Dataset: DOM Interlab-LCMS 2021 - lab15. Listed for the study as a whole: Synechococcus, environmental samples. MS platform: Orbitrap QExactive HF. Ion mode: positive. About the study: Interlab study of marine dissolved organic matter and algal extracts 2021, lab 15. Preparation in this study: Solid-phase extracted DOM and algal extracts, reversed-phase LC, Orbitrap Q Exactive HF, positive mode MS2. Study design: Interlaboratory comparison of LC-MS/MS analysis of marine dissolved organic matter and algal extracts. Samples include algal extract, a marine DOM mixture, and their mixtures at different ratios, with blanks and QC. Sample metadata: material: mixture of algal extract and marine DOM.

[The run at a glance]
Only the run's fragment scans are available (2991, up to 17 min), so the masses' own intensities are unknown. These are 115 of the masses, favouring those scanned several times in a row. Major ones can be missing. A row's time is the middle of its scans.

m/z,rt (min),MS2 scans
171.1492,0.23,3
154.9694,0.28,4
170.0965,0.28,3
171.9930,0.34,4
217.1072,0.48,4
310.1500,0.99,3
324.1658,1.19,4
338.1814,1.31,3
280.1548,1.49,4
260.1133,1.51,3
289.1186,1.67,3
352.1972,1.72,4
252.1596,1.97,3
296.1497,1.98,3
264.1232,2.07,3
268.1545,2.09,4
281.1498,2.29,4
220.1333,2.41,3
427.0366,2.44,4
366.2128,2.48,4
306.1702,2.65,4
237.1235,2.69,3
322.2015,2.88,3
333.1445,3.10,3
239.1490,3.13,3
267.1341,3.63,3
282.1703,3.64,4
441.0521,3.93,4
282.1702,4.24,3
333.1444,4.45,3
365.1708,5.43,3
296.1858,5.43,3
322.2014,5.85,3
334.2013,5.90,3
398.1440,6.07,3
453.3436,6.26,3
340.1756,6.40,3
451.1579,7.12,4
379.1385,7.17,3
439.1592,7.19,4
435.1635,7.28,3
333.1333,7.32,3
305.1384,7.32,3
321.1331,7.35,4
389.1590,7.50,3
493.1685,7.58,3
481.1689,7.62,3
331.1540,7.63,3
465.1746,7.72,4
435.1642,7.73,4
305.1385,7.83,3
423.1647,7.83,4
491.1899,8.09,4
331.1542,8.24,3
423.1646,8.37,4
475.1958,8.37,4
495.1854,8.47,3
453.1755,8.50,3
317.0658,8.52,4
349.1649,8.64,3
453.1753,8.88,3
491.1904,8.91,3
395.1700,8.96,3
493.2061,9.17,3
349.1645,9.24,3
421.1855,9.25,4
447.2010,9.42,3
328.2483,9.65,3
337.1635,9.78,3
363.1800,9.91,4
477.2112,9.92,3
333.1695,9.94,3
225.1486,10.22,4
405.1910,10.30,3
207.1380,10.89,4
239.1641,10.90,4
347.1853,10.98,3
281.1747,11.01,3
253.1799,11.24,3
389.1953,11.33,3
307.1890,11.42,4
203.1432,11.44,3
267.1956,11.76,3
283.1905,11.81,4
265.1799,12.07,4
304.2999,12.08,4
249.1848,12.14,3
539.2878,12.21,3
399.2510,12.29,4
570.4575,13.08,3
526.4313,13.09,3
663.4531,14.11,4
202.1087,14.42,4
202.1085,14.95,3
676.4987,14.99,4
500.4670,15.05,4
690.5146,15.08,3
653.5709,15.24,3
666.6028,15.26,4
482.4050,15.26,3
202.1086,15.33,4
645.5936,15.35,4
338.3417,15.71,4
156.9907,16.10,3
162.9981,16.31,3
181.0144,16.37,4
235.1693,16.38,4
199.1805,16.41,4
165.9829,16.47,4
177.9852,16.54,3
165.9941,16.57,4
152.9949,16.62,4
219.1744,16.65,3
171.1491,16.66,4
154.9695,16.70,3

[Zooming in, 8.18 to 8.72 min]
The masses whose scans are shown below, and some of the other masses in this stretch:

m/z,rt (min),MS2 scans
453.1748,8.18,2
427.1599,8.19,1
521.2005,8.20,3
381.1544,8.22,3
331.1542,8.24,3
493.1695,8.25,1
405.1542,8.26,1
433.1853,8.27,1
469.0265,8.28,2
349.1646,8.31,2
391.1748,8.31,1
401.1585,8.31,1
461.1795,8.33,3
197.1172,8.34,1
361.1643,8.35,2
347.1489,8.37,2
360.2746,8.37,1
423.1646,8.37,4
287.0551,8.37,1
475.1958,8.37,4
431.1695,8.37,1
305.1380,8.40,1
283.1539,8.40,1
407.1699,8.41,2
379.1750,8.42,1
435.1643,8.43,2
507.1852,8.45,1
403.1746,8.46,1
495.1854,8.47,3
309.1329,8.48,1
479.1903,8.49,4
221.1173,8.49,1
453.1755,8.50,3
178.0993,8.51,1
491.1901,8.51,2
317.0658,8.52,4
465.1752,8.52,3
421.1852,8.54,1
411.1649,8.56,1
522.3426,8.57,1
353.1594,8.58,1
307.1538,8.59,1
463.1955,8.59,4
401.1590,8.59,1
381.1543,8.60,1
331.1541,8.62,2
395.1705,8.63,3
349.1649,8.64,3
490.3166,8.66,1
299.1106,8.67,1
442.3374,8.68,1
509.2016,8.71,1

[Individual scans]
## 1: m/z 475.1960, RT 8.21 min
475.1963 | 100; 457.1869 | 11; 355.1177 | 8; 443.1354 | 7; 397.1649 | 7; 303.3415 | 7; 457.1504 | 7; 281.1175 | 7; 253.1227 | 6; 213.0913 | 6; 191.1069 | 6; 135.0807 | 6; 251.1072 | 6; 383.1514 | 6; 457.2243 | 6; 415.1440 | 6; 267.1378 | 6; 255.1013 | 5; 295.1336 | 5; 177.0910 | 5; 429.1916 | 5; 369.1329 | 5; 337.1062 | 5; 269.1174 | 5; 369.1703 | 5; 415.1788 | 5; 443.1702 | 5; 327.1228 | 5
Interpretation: Composition C25H31O9+; not identified further. (p = 0.95).
Peak assignments:
- 135.0807 C9H11O+
- 177.0910 C11H13O2+
- 191.1069 C12H15O2+
- 213.0913 C14H13O2+
- 251.1072 C17H15O2+
- 253.1227 C17H17O2+
- 267.1378 C18H19O2+
- 269.1174 C17H17O3+
- 281.1175 C18H17O3+
- 295.1336 C19H19O3+
- 327.1228 C19H19O5+
- 355.1177 C20H19O6+
- 369.1703 C22H25O5+
- 383.1514 C22H23O6+ (loss of C3H8O3)
- 397.1649 C23H25O6+ (loss of C2H6O3)
- 429.1916 C24H29O7+ (loss of CH2O2)
- 443.1702 C24H27O8+ (loss of CH4O)
- 457.1869 C25H29O8+ (loss of H2O)
- 475.1963 C25H31O9+ (precursor)

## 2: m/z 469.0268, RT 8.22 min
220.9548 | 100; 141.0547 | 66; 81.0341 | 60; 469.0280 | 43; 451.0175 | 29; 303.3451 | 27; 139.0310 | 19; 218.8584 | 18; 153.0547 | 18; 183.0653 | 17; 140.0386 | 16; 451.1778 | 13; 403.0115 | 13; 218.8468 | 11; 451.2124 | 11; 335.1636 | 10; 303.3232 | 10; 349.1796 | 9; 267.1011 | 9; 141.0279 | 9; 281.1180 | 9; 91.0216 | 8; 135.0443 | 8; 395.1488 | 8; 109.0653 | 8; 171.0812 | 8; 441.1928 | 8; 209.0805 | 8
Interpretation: Precursor loses H2O to 451.0175. By mass alone: 109.0653 C7H9O+, 81.0341 C5H5O+.

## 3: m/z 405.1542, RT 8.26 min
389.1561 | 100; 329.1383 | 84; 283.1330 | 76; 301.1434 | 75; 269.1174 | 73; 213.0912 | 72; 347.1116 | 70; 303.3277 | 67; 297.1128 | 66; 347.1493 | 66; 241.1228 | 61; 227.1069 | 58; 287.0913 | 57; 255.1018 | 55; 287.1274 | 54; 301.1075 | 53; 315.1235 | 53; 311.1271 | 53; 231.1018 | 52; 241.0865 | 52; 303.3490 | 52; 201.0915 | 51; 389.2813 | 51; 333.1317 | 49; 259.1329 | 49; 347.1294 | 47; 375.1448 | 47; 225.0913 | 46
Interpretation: Tentative composition C21H25O8+. (p = 0.57).
Peak assignments:
- 201.0915 C13H13O2+
- 213.0912 C14H13O2+
- 225.0913 C15H13O2+
- 227.1069 C15H15O2+
- 231.1018 C14H15O3+
- 241.0865 C15H13O3+
- 241.1228 C16H17O2+
- 255.1018 C16H15O3+
- 259.1329 C16H19O3+
- 269.1174 C17H17O3+
- 283.1330 C18H19O3+
- 287.0913 C16H15O5+
- 297.1128 C18H17O4+
- 301.1075 C17H17O5+
- 301.1434 C18H21O4+
- 315.1235 C18H19O5+ (loss of C3H6O3)
- 329.1383 C19H21O5+ (loss of C2H4O3)
- 347.1493 C19H23O6+ (loss of C2H2O2)
- 375.1448 C20H23O7+ (loss of CH2O)
Chance of each structure for C21H24O8 [M+H]+:
- C=C(C)C(=O)OC1C(OC(C)=O)C(C=O)=CCCC(CO)=CC2OC(=O)C(=C)C21 18%
- C=C(C)C(=O)OC1CC(C)=C2C(=O)C=C(CO)C2C2OC(=O)C(C)(OC(C)=O)C12 5%
- not listed 77%

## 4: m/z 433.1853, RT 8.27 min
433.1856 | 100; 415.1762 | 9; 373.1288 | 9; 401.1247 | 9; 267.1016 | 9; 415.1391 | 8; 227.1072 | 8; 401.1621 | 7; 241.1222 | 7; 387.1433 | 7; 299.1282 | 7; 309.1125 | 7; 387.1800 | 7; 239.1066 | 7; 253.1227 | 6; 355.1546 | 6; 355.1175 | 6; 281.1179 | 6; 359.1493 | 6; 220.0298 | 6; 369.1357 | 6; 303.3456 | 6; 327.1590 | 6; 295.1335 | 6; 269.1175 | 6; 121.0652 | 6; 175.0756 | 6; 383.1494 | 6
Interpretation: Likely formula C23H28O8 ([M+H]+, ion C23H29O8+). (p = 0.85).
Peak assignments:
- 121.0652 C8H9O+
- 175.0756 C11H11O2+
- 227.1072 C15H15O2+
- 239.1066 C16H15O2+
- 241.1222 C16H17O2+
- 253.1227 C17H17O2+
- 267.1016 C17H15O3+
- 269.1175 C17H17O3+
- 281.1179 C18H17O3+
- 295.1335 C19H19O3+
- 299.1282 C18H19O4+
- 327.1590 C20H23O4+
- 355.1175 C20H19O6+
- 355.1546 C21H23O5+ (loss of C2H6O3)
- 359.1493 C20H23O6+ (loss of C3H6O2)
- 369.1357 C21H21O6+
- 373.1288 C20H21O7+ (loss of C3H8O)
- 383.1494 C22H23O6+
- 387.1800 C22H27O6+ (loss of CH2O2)
- 401.1621 C22H25O7+ (loss of CH4O)
- 415.1762 C23H27O7+ (loss of H2O)
- 433.1856 C23H29O8+ (precursor)

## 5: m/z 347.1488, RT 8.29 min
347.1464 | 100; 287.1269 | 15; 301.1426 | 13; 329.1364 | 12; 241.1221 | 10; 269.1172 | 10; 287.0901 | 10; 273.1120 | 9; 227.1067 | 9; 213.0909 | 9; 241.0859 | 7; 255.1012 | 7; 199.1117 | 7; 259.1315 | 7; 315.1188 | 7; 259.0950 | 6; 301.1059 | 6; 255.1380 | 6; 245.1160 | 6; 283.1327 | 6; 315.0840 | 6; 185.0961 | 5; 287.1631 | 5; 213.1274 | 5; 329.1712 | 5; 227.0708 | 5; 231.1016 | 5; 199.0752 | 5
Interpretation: Precursor loses CH2O2 + H2O to 283.1327, C6H10O5 to 185.0961.

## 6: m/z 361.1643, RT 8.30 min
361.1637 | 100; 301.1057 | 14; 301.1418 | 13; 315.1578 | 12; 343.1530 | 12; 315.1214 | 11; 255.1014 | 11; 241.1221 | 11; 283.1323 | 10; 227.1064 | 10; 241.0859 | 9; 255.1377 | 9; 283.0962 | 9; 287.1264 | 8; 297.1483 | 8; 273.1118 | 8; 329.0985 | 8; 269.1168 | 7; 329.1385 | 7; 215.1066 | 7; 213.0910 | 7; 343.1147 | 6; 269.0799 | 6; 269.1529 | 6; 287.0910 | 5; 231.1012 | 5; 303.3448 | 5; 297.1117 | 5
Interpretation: Likely formula C20H24O6 ([M+H]+, ion C20H25O6+).

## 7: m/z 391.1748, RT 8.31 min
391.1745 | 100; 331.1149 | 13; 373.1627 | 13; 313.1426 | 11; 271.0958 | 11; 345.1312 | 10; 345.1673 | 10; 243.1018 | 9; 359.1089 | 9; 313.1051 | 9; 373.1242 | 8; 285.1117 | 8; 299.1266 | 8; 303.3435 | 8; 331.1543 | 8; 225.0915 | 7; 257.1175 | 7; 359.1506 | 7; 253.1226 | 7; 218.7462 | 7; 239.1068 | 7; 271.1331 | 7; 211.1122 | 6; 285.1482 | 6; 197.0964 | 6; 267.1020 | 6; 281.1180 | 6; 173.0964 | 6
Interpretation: Likely formula C21H26O7 ([M+H]+, ion C21H27O7+). (p = 0.87).
Peak assignments:
- 173.0964 C12H13O+
- 197.0964 C14H13O+
- 211.1122 C15H15O+
- 225.0915 C15H13O2+
- 239.1068 C16H15O2+
- 243.1018 C15H15O3+
- 253.1226 C17H17O2+
- 257.1175 C16H17O3+
- 271.1331 C17H19O3+
- 281.1180 C18H17O3+
- 331.1543 C19H23O5+ (loss of C2H4O2)
- 359.1506 C20H23O6+ (loss of CH4O)
- 391.1745 C21H27O7+ (precursor)

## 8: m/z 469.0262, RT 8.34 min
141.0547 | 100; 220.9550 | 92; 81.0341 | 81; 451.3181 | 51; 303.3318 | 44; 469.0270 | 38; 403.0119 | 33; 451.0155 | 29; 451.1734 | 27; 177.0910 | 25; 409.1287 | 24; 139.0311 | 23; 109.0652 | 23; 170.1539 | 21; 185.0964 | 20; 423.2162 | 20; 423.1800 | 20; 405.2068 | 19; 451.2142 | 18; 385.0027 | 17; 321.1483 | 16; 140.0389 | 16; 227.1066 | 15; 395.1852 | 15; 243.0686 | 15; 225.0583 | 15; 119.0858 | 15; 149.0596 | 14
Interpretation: By mass alone: 119.0858 C9H11+, 109.0652 C7H9O+, 81.0341 C5H5O+.

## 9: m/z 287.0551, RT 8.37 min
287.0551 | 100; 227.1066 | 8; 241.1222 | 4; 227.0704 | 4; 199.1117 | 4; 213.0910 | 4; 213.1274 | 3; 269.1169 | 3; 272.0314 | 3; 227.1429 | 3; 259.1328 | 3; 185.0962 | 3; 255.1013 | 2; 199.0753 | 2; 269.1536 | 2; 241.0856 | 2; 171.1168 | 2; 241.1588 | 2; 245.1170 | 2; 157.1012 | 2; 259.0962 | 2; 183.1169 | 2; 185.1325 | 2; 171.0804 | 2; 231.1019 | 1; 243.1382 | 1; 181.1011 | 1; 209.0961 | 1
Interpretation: No confident match or formula.

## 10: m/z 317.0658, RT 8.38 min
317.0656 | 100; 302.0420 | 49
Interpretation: Composition C16H13O7+; not identified further. (p = 1.00). Likely class: Flavonoids.
Peak assignments:
- 302.0420 C15H10O7+•
- 317.0656 C16H13O7+ (precursor)

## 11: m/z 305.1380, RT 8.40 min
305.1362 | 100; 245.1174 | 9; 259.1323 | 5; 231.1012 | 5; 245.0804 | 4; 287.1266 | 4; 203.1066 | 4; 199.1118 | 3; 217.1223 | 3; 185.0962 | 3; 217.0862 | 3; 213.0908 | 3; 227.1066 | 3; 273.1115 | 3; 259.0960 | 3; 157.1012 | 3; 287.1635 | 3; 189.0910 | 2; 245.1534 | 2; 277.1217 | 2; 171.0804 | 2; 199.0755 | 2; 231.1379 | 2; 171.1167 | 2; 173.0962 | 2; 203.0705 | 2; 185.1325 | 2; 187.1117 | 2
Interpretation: Precursor loses CH2O2 to 259.1323, C2H6O to 259.0960, C2H4O2 to 245.1174, C2H2O3 to 231.1379. By mass alone: 171.1167 C13H15+, 157.1012 C12H13+.

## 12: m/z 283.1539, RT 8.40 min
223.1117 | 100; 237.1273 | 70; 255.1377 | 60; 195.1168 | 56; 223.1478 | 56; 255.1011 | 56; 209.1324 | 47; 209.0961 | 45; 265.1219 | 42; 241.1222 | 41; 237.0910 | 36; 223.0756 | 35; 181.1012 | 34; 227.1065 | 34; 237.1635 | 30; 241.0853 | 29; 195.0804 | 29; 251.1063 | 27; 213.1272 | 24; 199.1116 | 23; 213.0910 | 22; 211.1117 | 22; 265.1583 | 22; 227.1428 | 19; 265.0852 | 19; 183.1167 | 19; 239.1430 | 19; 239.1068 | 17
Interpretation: No annotation.

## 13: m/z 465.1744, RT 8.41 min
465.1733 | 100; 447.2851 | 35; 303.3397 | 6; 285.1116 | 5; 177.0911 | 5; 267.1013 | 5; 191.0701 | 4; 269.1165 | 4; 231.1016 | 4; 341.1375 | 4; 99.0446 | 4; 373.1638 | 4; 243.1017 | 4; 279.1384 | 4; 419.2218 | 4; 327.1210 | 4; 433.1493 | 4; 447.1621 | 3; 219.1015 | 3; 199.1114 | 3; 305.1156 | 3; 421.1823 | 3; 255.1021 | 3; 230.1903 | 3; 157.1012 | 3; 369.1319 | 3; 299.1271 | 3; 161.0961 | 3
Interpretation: Precursor loses CH4O to 433.1493, C6H12O6 to 285.1116. By mass alone: 157.1012 C12H13+, 99.0446 C5H7O2+.

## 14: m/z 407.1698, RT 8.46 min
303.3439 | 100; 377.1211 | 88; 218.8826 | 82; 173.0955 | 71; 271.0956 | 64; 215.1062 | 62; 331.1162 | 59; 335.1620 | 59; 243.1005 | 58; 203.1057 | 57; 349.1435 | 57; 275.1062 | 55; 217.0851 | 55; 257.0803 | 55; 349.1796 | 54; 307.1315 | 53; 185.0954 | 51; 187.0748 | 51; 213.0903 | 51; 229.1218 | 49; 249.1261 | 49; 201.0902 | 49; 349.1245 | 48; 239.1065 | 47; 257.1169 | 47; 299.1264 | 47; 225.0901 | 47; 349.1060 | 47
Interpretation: Tentative composition C21H27O8+. A better scan would help confirm this.

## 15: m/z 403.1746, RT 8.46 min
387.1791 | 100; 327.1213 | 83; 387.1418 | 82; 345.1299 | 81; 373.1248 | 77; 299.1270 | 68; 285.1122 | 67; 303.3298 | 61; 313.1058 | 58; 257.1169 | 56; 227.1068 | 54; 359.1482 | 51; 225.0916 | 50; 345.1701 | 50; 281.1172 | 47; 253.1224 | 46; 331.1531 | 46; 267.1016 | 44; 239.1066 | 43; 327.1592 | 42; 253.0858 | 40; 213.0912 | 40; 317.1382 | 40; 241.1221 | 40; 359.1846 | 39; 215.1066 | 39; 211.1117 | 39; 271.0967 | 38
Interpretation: Tentative composition C22H27O7+.

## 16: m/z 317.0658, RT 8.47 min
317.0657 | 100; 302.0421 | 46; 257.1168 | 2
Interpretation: Composition C16H13O7+; not identified further. (p = 0.94).
Peak assignments:
- 302.0421 C15H10O7+•
- 317.0657 C16H13O7+ (precursor)

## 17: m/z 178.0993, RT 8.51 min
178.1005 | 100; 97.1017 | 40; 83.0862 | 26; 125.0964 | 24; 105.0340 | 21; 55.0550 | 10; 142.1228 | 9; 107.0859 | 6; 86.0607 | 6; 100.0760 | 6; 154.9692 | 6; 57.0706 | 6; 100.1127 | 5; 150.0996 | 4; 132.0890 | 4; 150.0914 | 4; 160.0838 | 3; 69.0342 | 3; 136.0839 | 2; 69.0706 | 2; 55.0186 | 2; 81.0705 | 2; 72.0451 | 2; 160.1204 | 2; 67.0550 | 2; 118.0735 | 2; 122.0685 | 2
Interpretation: [M+H]+ of C8H16ClNO; best candidate, uncertain: 8-chlorooctanamide, NC(=O)CCCCCCCCl. (p = 0.60).
Peak assignments:
- 55.0186 C3H3O+
- 55.0550 C4H7+
- 57.0706 C4H9+
- 67.0550 C5H7+
- 69.0342 C4H5O+
- 69.0706 C5H9+
- 72.0451 C3H6NO+
- 81.0705 C6H9+
- 83.0862 C6H11+ (loss of C2H6ClNO)
- 86.0607 C4H8NO+ (loss of C4H9Cl)
- 97.1017 C7H13+ (loss of CH4ClNO)
- 100.0760 C5H10NO+ (loss of C3H7Cl)
- 100.1127 C6H14N+ (loss of C2H3ClO)
- 142.1228 C8H16NO+ (loss of HCl)
- 178.1005 C8H17ClNO+ (precursor)
Chance of each structure for C8H16ClNO [M+H]+:
- 8-chlorooctanamide, NC(=O)CCCCCCCCl 60%
- not listed 40%

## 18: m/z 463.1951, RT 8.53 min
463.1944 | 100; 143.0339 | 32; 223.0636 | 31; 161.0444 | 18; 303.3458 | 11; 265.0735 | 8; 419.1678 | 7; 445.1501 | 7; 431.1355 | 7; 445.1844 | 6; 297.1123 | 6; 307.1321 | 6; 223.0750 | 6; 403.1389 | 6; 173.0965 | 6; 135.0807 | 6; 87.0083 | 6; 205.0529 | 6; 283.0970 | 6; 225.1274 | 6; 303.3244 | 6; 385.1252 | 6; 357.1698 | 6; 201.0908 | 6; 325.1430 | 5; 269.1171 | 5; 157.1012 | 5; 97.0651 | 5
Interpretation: By mass alone: 157.1012 C12H13+, 135.0807 C9H11O+, 97.0651 C6H9O+, 87.0083 C3H3O3+.

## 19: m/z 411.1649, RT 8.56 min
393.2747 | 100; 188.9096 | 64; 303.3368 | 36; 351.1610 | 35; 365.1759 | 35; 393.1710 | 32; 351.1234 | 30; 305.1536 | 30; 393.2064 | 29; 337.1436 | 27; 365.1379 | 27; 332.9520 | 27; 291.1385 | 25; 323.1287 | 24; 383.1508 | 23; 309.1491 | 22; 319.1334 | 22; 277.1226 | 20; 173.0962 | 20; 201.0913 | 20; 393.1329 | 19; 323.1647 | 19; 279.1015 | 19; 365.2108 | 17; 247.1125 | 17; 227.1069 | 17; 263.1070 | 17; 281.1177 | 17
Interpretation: Tentative composition C20H27O9+. This spectrum alone may not be enough to confirm it. Much of the strong signal is not assigned to this ion.

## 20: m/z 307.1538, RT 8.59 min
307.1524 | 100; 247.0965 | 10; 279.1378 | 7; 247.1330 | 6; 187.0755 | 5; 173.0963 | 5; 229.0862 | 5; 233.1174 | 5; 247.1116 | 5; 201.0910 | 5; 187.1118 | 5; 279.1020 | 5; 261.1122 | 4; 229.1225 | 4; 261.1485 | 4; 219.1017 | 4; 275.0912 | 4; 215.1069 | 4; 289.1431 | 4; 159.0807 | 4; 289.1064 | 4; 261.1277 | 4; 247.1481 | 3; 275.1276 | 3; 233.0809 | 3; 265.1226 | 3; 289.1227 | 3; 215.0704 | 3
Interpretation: Precursor loses CH4O to 275.1276, CH2O2 to 261.1485, C2H6O to 261.1122, C2H4O2 to 247.1330.

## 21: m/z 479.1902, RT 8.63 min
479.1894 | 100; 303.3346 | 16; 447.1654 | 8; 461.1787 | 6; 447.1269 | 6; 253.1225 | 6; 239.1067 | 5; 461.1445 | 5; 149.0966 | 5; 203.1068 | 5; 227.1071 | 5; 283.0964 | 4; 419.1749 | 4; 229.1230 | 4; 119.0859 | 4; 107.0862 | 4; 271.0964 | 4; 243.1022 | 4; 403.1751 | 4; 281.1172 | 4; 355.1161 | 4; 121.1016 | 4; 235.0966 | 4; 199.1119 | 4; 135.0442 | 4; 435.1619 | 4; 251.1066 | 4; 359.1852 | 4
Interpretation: Precursor loses CH4O to 447.1654. By mass alone: 149.0966 C10H13O+, 121.1016 C9H13+, 119.0859 C9H11+, 107.0862 C8H11+.

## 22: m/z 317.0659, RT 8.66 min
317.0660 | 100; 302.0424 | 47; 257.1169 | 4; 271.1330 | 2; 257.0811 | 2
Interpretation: Composition C16H13O7+; not identified further. (p = 0.99).
Peak assignments:
- 302.0424 C15H10O7+•
- 317.0660 C16H13O7+ (precursor)

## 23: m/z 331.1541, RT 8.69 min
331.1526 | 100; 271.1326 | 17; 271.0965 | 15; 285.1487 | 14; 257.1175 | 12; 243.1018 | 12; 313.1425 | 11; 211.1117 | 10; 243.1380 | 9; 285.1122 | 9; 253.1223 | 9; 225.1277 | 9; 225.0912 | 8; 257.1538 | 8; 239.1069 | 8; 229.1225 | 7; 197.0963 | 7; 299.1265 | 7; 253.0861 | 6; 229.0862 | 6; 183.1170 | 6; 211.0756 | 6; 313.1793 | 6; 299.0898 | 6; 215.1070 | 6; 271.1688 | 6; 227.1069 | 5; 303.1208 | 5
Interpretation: Precursor loses CH2O2 to 285.1487, C2H6O to 285.1122, C2H2O3 to 257.1538.

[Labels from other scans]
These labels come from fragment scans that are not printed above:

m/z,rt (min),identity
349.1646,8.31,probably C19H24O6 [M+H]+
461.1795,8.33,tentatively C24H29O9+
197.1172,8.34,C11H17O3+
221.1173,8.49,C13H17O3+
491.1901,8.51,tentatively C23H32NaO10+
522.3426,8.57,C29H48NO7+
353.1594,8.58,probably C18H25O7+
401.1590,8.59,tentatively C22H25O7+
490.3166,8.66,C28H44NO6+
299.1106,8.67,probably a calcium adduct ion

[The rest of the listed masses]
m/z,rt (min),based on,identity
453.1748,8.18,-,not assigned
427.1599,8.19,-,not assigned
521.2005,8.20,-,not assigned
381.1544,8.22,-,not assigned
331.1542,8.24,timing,probably [M+H-H2O]+ of the molecule that gives 349.1646 (C19H24O6)
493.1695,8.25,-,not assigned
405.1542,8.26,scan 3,tentatively C21H25O8+
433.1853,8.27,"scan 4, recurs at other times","probably C23H28O8 [M+H]+ (perhaps background, or a peak's tail)"
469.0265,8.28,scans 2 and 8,not assigned
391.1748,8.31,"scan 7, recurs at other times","probably C21H26O7 [M+H]+ (perhaps background, or a peak's tail)"
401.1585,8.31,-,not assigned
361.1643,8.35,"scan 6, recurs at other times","probably C20H24O6 [M+H]+ (perhaps background, or a peak's tail)"
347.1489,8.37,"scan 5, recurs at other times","not assigned (perhaps background, or a peak's tail)"
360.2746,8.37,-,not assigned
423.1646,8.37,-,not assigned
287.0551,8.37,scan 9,not assigned
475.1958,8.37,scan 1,C25H31O9+
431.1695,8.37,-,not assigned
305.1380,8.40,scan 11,not assigned
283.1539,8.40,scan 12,not assigned
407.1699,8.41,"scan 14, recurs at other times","tentatively C21H27O8+ (perhaps background, or a peak's tail)"
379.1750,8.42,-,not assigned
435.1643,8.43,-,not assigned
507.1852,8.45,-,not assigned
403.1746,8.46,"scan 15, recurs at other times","tentatively C22H27O7+ (perhaps background, or a peak's tail)"
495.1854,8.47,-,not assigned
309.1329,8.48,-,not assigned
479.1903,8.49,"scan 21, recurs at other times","not assigned (perhaps background, or a peak's tail)"
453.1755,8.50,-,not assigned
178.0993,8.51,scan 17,"tentatively 8-chlorooctanamide, C8H16ClNO [M+H]+"
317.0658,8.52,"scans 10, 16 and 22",C16H13O7+
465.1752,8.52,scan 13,not assigned
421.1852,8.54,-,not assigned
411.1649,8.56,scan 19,tentatively C20H27O9+ (the spectrum may be mixed)
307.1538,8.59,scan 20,not assigned
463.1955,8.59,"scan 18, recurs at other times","not assigned (perhaps background, or a peak's tail)"
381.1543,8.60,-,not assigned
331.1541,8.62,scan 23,not assigned
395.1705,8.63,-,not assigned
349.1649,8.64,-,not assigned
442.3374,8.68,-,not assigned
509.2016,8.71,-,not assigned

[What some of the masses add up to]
- At 8.31 min, 2 masses probably come from one molecule, C19H24O6: 349.1646 [M+H]+ and 331.1542 [M+H-H2O]+.